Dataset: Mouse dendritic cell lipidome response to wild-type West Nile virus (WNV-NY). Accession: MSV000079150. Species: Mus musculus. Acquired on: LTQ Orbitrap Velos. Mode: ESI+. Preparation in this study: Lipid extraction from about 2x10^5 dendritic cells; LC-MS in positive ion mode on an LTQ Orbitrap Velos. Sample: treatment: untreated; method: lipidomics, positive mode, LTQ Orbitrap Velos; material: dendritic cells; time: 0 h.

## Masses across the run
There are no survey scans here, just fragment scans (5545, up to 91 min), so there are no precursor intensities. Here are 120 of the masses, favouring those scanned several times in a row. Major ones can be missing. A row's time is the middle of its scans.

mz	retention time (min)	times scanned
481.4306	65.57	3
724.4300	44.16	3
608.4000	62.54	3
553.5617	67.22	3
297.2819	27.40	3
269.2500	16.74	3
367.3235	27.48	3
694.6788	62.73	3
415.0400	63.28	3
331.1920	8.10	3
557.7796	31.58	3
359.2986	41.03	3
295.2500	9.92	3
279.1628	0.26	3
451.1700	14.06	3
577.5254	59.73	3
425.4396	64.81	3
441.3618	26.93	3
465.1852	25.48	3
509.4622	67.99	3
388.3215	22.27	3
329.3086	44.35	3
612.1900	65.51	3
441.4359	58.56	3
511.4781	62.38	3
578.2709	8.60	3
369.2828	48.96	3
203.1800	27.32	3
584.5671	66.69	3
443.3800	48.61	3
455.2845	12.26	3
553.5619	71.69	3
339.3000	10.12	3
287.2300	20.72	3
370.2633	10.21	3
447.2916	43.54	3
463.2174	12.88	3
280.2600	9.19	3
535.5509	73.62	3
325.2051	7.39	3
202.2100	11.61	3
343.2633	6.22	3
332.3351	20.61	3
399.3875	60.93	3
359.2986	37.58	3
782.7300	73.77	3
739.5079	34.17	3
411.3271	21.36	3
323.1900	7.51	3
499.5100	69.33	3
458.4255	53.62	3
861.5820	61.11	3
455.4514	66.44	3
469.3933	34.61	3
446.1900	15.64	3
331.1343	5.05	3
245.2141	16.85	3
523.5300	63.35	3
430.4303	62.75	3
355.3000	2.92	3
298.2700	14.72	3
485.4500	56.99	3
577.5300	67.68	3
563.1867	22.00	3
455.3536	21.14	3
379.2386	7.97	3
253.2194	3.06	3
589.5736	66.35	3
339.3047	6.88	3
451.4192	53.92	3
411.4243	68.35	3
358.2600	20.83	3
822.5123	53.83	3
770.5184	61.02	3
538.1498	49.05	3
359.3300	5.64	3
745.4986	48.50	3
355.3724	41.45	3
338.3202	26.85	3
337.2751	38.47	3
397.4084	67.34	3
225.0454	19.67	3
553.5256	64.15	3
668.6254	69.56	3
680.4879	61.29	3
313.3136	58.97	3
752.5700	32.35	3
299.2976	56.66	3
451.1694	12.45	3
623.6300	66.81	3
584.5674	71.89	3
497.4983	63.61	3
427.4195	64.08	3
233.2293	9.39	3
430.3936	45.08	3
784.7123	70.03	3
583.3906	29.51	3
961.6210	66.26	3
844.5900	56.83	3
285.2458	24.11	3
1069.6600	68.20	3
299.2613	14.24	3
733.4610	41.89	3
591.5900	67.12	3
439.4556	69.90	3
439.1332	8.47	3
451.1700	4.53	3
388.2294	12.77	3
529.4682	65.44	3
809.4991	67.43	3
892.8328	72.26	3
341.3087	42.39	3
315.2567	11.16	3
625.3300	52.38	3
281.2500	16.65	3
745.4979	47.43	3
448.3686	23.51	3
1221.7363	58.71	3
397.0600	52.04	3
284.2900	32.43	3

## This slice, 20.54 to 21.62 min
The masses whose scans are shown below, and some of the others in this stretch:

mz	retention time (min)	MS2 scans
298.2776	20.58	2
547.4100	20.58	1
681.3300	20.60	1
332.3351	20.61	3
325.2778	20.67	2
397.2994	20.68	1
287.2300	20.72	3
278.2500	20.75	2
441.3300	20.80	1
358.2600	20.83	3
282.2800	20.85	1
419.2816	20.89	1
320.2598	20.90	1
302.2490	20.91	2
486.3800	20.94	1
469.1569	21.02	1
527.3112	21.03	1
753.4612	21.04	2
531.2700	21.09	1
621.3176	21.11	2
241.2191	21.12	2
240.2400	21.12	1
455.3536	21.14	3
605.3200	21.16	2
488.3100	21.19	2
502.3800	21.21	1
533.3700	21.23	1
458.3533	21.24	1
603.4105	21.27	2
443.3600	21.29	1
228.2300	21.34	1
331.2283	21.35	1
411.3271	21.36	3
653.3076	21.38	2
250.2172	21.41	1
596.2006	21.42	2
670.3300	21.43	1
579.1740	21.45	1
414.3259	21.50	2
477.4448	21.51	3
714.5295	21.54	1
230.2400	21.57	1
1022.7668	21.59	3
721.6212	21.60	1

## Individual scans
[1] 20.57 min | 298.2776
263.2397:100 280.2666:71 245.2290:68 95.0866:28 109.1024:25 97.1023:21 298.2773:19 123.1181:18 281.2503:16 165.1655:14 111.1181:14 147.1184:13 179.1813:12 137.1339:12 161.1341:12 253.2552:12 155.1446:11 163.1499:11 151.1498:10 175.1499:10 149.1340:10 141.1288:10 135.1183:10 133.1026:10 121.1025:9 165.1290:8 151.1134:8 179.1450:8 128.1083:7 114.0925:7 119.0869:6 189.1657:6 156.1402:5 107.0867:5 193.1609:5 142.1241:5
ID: Ion formula probably C18H36NO2+. A better scan would help confirm this.
Peak assignments: 95.0866: C7H11+; 97.1023: C7H13+; 107.0867: C8H11+; 109.1024: C8H13+; 111.1181: C8H15+; 114.0925: C6H12NO+; 119.0869: C9H11+; 121.1025: C9H13+; 123.1181: C9H15+; 128.1083: C7H14NO+; 133.1026: C10H13+; 135.1183: C10H15+; 137.1339: C10H17+; 141.1288: C9H17O+; 142.1241: C8H16NO+; 147.1184: C11H15+; 149.1340: C11H17+; 151.1134: C10H15O+; 151.1498: C11H19+; 155.1446: C10H19O+; 156.1402: C9H18NO+; 161.1341: C12H17+; 163.1499: C12H19+; 165.1655: C12H21+; 179.1813: C13H23+; 245.2290: C18H29+ (loss of 2 H2O + NH3); 253.2552: C17H33O+ (loss of CH3NO); 263.2397: C18H31O+ (loss of H2O + NH3); 280.2666: C18H34NO+ (loss of H2O); 281.2503: C18H33O2+ (loss of NH3); 298.2773: C18H36NO2+ precursor

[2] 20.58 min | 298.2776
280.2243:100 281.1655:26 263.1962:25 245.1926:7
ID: Ion formula probably C18H36NO2+. Some main peaks are unassigned, so the spectrum may be mixed.

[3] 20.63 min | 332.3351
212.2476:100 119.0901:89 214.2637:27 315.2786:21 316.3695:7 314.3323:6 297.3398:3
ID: The ion is C23H42N+. A better scan would help confirm this. Some main peaks are unassigned, so the spectrum may be mixed.

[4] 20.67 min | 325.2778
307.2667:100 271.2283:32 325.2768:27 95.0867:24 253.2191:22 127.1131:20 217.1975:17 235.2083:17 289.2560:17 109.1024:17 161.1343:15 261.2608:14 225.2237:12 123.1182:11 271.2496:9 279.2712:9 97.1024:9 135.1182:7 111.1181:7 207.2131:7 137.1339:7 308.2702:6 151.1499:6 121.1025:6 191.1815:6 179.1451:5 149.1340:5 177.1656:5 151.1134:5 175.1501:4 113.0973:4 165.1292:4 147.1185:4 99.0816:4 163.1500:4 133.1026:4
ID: C20H37O3+; most likely C20H36O3 as [M+H]+. No structure assigned. A better scan would help confirm this.
Peak assignments: 95.0867: C7H11+; 97.1024: C7H13+; 109.1024: C8H13+; 111.1181: C8H15+; 113.0973: C7H13O+; 121.1025: C9H13+; 123.1182: C9H15+; 127.1131: C8H15O+; 135.1182: C10H15+; 137.1339: C10H17+; 149.1340: C11H17+; 151.1134: C10H15O+; 151.1499: C11H19+; 161.1343: C12H17+; 165.1292: C11H17O+; 175.1501: C13H19+; 177.1656: C13H21+; 179.1451: C12H19O+; 191.1815: C14H23+; 207.2131: C15H27+; 225.2237: C15H29O+; 235.2083: C16H27O+ (loss of C4H10O2); 253.2191: C16H29O2+ (loss of C4H8O); 261.2608: C19H33+ (loss of CH2O2 + H2O); 271.2283: C16H31O3+ (loss of C4H6); 279.2712: C19H35O+ (loss of CH2O2); 289.2560: C20H33O+ (loss of 2 H2O); 307.2667: C20H35O2+ (loss of H2O); 325.2768: C20H37O3+ precursor

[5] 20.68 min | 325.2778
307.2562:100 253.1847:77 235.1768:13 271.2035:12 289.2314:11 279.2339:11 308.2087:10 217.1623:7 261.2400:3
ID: Ion formula probably C20H37O3+. A better scan would help confirm this. Some main peaks are unassigned, so the spectrum may be mixed.

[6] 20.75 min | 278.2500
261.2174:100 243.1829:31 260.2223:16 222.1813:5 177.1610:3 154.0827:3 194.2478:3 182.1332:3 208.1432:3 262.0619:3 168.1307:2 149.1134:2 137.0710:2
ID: The ion is C18H32NO+. A better scan would help confirm this. Some main peaks are unassigned, so the spectrum may be mixed.

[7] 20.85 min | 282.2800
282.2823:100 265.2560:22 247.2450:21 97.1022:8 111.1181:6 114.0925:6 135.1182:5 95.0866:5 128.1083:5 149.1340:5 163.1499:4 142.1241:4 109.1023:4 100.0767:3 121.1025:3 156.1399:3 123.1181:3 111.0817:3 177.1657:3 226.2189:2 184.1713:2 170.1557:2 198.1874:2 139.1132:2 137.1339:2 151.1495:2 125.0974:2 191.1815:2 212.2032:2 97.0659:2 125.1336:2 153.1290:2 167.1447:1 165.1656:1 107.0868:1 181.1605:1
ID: Tentatively the lipid FA 18:1 amide (C18H35NO, [M+H]+).
Peak assignments: 95.0866: C7H11+; 97.0659: C6H9O+; 97.1022: C7H13+; 100.0767: C5H10NO+; 107.0868: C8H11+; 109.1023: C8H13+; 111.0817: C7H11O+; 111.1181: C8H15+; 114.0925: C6H12NO+; 121.1025: C9H13+; 123.1181: C9H15+; 125.0974: C8H13O+; 125.1336: C9H17+; 128.1083: C7H14NO+; 135.1182: C10H15+; 137.1339: C10H17+; 139.1132: C9H15O+; 142.1241: C8H16NO+; 149.1340: C11H17+; 151.1495: C11H19+; 153.1290: C10H17O+; 156.1399: C9H18NO+; 165.1656: C12H21+; 167.1447: C11H19O+; 170.1557: C10H20NO+; 181.1605: C12H21O+; 184.1713: C11H22NO+ (loss of C7H14); 198.1874: C12H24NO+ (loss of C6H12); 212.2032: C13H26NO+ (loss of C5H10); 226.2189: C14H28NO+ (loss of C4H8); 247.2450: C18H31+ (loss of H2O + NH3); 265.2560: C18H33O+ (loss of NH3); 282.2823: C18H36NO+ precursor

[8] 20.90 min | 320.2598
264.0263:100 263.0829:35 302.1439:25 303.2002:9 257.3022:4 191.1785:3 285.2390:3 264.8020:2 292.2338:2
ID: Ion formula probably C18H35NNaO2+. This ion alone may not settle the call. Some main peaks are unassigned, so the spectrum may be mixed.

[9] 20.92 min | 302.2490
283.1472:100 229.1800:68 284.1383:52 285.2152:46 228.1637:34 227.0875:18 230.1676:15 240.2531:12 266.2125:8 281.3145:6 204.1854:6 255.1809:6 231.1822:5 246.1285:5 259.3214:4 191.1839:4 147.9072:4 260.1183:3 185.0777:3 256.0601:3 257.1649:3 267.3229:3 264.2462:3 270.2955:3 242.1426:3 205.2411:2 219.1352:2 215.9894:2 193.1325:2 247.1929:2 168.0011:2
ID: Ion formula probably C18H33NNaO+. This ion alone may not settle the call. Some main peaks are unassigned, so the spectrum may be mixed.

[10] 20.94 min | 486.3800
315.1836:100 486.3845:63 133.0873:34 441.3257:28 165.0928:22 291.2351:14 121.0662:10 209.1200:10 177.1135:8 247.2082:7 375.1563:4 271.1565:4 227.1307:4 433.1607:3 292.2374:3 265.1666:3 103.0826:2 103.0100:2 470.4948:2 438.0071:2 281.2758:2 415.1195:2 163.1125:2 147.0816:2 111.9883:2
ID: C27H52NO6+; most likely C27H48O6 as [M+NH4]+. No structure assigned. Likely class: Benzene and substituted derivatives.
Peak assignments: 121.0662: C8H9O+; 165.0928: C10H13O2+; 209.1200: C12H17O3+; 247.2082: C17H27O+; 271.1565: C14H23O5+; 315.1836: C16H27O6+; 441.3257: C25H45O6+ (loss of C2H7N); 486.3845: C27H52NO6+ precursor

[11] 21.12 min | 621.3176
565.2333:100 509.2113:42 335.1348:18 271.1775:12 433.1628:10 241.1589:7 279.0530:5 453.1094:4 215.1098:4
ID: The ion is C33H51O7P2+. A better scan would help confirm this. Some main peaks are unassigned, so the spectrum may be mixed.

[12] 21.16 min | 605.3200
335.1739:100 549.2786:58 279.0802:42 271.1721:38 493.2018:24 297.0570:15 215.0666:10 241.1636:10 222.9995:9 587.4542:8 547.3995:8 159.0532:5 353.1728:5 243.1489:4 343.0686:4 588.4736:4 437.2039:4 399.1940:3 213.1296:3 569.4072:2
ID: [M+H]+ of C33H50O6P2, probably Bis (2,4-di-tert-butylphenyl) pentaerythritol diphosphite, CC(C)(C)c1ccc(OP2OCC3(CO2)COP(Oc2ccc(C(C)(C)C)cc2C(C)(C)C)OC3)c(C(C)(C)C)c1. Likely class: Benzene and substituted derivatives. A better scan would help confirm this.
Peak assignments: 241.1636: C17H21O+
Chance of each structure for C33H50O6P2 [M+H]+: Bis (2,4-di-tert-butylphenyl) pentaerythritol diphosphite, CC(C)(C)c1ccc(OP2OCC3(CO2)COP(Oc2ccc(C(C)(C)C)cc2C(C)(C)C)OC3)c(C(C)(C)C)c1 (73%); none of these (27%)

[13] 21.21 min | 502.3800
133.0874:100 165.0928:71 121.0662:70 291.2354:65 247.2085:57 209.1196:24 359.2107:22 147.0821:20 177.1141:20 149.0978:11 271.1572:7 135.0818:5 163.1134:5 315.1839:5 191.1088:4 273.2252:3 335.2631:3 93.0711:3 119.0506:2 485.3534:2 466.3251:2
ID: Tentatively CCCCCCCCCc1ccc(OCCOCCOCCOCCOCCOCCO)cc1 or a related isomer (C27H48O7, [M+NH4]+).
Peak assignments: 121.0662: C8H9O+; 135.0818: C9H11O+; 147.0821: C10H11O+; 149.0978: C10H13O+; 163.1134: C11H15O+; 165.0928: C10H13O2+; 209.1196: C12H17O3+; 247.2085: C17H27O+; 271.1572: C14H23O5+; 315.1839: C16H27O6+; 359.2107: C18H31O7+
Chance of each structure for C27H48O7 [M+NH4]+: CCCCCCCCCc1ccc(OCCOCCOCCOCCOCCOCCO)cc1 (37%); CCCCCCC(C)(C)c1ccc(OCCOCCOCCOCCOCCOCCO)cc1 (29%); CCC(C)CCC(CC)c1ccc(OCCOCCOCCOCCOCCOCCO)cc1 (4%); none of these (30%)

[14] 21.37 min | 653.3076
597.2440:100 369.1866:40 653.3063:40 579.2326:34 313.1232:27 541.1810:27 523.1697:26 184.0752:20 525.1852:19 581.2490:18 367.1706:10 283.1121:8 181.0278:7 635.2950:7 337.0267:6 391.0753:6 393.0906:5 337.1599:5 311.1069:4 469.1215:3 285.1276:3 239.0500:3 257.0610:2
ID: Ion formula probably C33H51O9P2+.
Peak assignments: 181.0278: C5H10O5P+; 369.1866: C19H30O5P+; 391.0753: C15H21O8P2+; 393.0906: C15H23O8P2+; 523.1697: C25H33O8P2+; 525.1852: C25H35O8P2+; 541.1810: C25H35O9P2+; 579.2326: C29H41O8P2+ (loss of C4H10O); 581.2490: C29H43O8P2+ (loss of C4H8O); 597.2440: C29H43O9P2+ (loss of C4H8); 635.2950: C33H49O8P2+ (loss of H2O); 653.3063: C33H51O9P2+ precursor

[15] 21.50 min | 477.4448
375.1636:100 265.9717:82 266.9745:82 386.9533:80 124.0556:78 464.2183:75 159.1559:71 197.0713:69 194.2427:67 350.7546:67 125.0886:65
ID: Ion formula probably C28H58N2NaO2+. This ion alone may not settle the call.

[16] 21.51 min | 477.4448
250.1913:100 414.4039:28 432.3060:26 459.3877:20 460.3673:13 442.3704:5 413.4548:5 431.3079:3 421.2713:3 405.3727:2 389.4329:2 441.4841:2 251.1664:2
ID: Ion formula probably C28H58N2NaO2+. This ion alone may not settle the call.
Peak assignments: 413.4548: C26H57N2O+ (loss of C2HNaO)

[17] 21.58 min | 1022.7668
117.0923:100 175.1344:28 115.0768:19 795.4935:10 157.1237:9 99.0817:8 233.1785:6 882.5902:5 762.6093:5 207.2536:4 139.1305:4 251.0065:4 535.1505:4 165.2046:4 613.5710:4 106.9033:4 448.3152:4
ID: Tentatively CC(O)COC(C)COC(C)COC(C)COC(C)COC(C)COC(C)COC(C)COC(C)COC(C)COC(C)COC(C)COC(C)COC(C)COC(C)COC(C)COC(C)CO (C51H104O18, [M+NH4]+).
Peak assignments: 99.0817: C6H11O+; 115.0768: C6H11O2+; 117.0923: C6H13O2+; 157.1237: C9H17O2+; 175.1344: C9H19O3+; 233.1785: C12H25O4+; 251.0065: C7H7O10+
Chance of each structure for C51H104O18 [M+NH4]+: CC(O)COC(C)COC(C)COC(C)COC(C)COC(C)COC(C)COC(C)COC(C)COC(C)COC(C)COC(C)COC(C)COC(C)COC(C)COC(C)COC(C)CO (57%); none of these (43%)

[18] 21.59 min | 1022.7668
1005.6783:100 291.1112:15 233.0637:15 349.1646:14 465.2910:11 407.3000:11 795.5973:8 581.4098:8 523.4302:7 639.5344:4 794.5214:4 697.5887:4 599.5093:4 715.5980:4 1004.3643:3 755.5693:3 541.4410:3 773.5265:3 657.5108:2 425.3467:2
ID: Ion formula probably C51H108NO18+. A better scan would help confirm this. Some main peaks are unassigned, so the spectrum may be mixed.

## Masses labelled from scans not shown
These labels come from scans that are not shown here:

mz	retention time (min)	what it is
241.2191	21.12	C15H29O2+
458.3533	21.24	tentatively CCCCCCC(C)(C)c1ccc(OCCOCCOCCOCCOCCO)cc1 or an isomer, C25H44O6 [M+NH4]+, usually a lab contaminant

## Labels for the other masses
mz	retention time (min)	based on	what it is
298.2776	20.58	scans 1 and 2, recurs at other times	tentatively C18H36NO2+ (perhaps background, or a peak's tail)
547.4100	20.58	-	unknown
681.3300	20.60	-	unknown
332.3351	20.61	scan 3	probably C23H42N+ (the spectrum may be mixed)
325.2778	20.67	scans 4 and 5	probably C20H36O3 [M+H]+
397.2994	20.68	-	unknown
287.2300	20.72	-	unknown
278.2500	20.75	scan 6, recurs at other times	probably C18H32NO+ (the spectrum may be mixed) (perhaps background, or a peak's tail)
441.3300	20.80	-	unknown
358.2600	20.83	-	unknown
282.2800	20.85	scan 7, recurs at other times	tentatively FA 18:1 amide, C18H35NO [M+H]+, usually a lab contaminant (perhaps background, or a peak's tail)
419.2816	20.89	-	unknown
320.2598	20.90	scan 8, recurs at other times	tentatively C18H35NNaO2+ (the spectrum may be mixed) (perhaps background, or a peak's tail)
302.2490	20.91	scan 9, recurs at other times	tentatively C18H33NNaO+ (the spectrum may be mixed) (perhaps background, or a peak's tail)
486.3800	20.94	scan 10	probably C27H48O6 [M+NH4]+
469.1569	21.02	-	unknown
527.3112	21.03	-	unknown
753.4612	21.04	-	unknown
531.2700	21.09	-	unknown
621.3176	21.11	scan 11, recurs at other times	probably C33H51O7P2+ (the spectrum may be mixed) (perhaps background, or a peak's tail)
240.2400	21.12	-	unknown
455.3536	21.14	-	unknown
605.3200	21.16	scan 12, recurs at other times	likely Bis (2,4-di-tert-butylphenyl) pentaerythritol diphosphite, C33H50O6P2 [M+H]+, usually a lab contaminant (perhaps background, or a peak's tail)
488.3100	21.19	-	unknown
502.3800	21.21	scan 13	tentatively CCCCCCCCCc1ccc(OCCOCCOCCOCCOCCOCCO)cc1 or an isomer, C27H48O7 [M+NH4]+, usually a lab contaminant
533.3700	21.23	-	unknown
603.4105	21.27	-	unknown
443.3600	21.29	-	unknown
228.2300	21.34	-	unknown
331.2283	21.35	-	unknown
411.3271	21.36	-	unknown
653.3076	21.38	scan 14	tentatively C33H51O9P2+
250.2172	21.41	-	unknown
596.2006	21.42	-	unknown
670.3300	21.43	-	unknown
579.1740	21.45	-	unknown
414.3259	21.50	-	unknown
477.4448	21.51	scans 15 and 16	tentatively C28H58N2NaO2+
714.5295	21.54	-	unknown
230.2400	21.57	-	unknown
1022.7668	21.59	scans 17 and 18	tentatively CC(O)COC(C)COC(C)COC(C)COC(C)COC(C)COC(C)COC(C)COC(C)COC(C)COC(C)COC(C)COC(C)COC(C)COC(C)COC(C)COC(C)CO, C51H104O18 [M+NH4]+, usually a lab contaminant
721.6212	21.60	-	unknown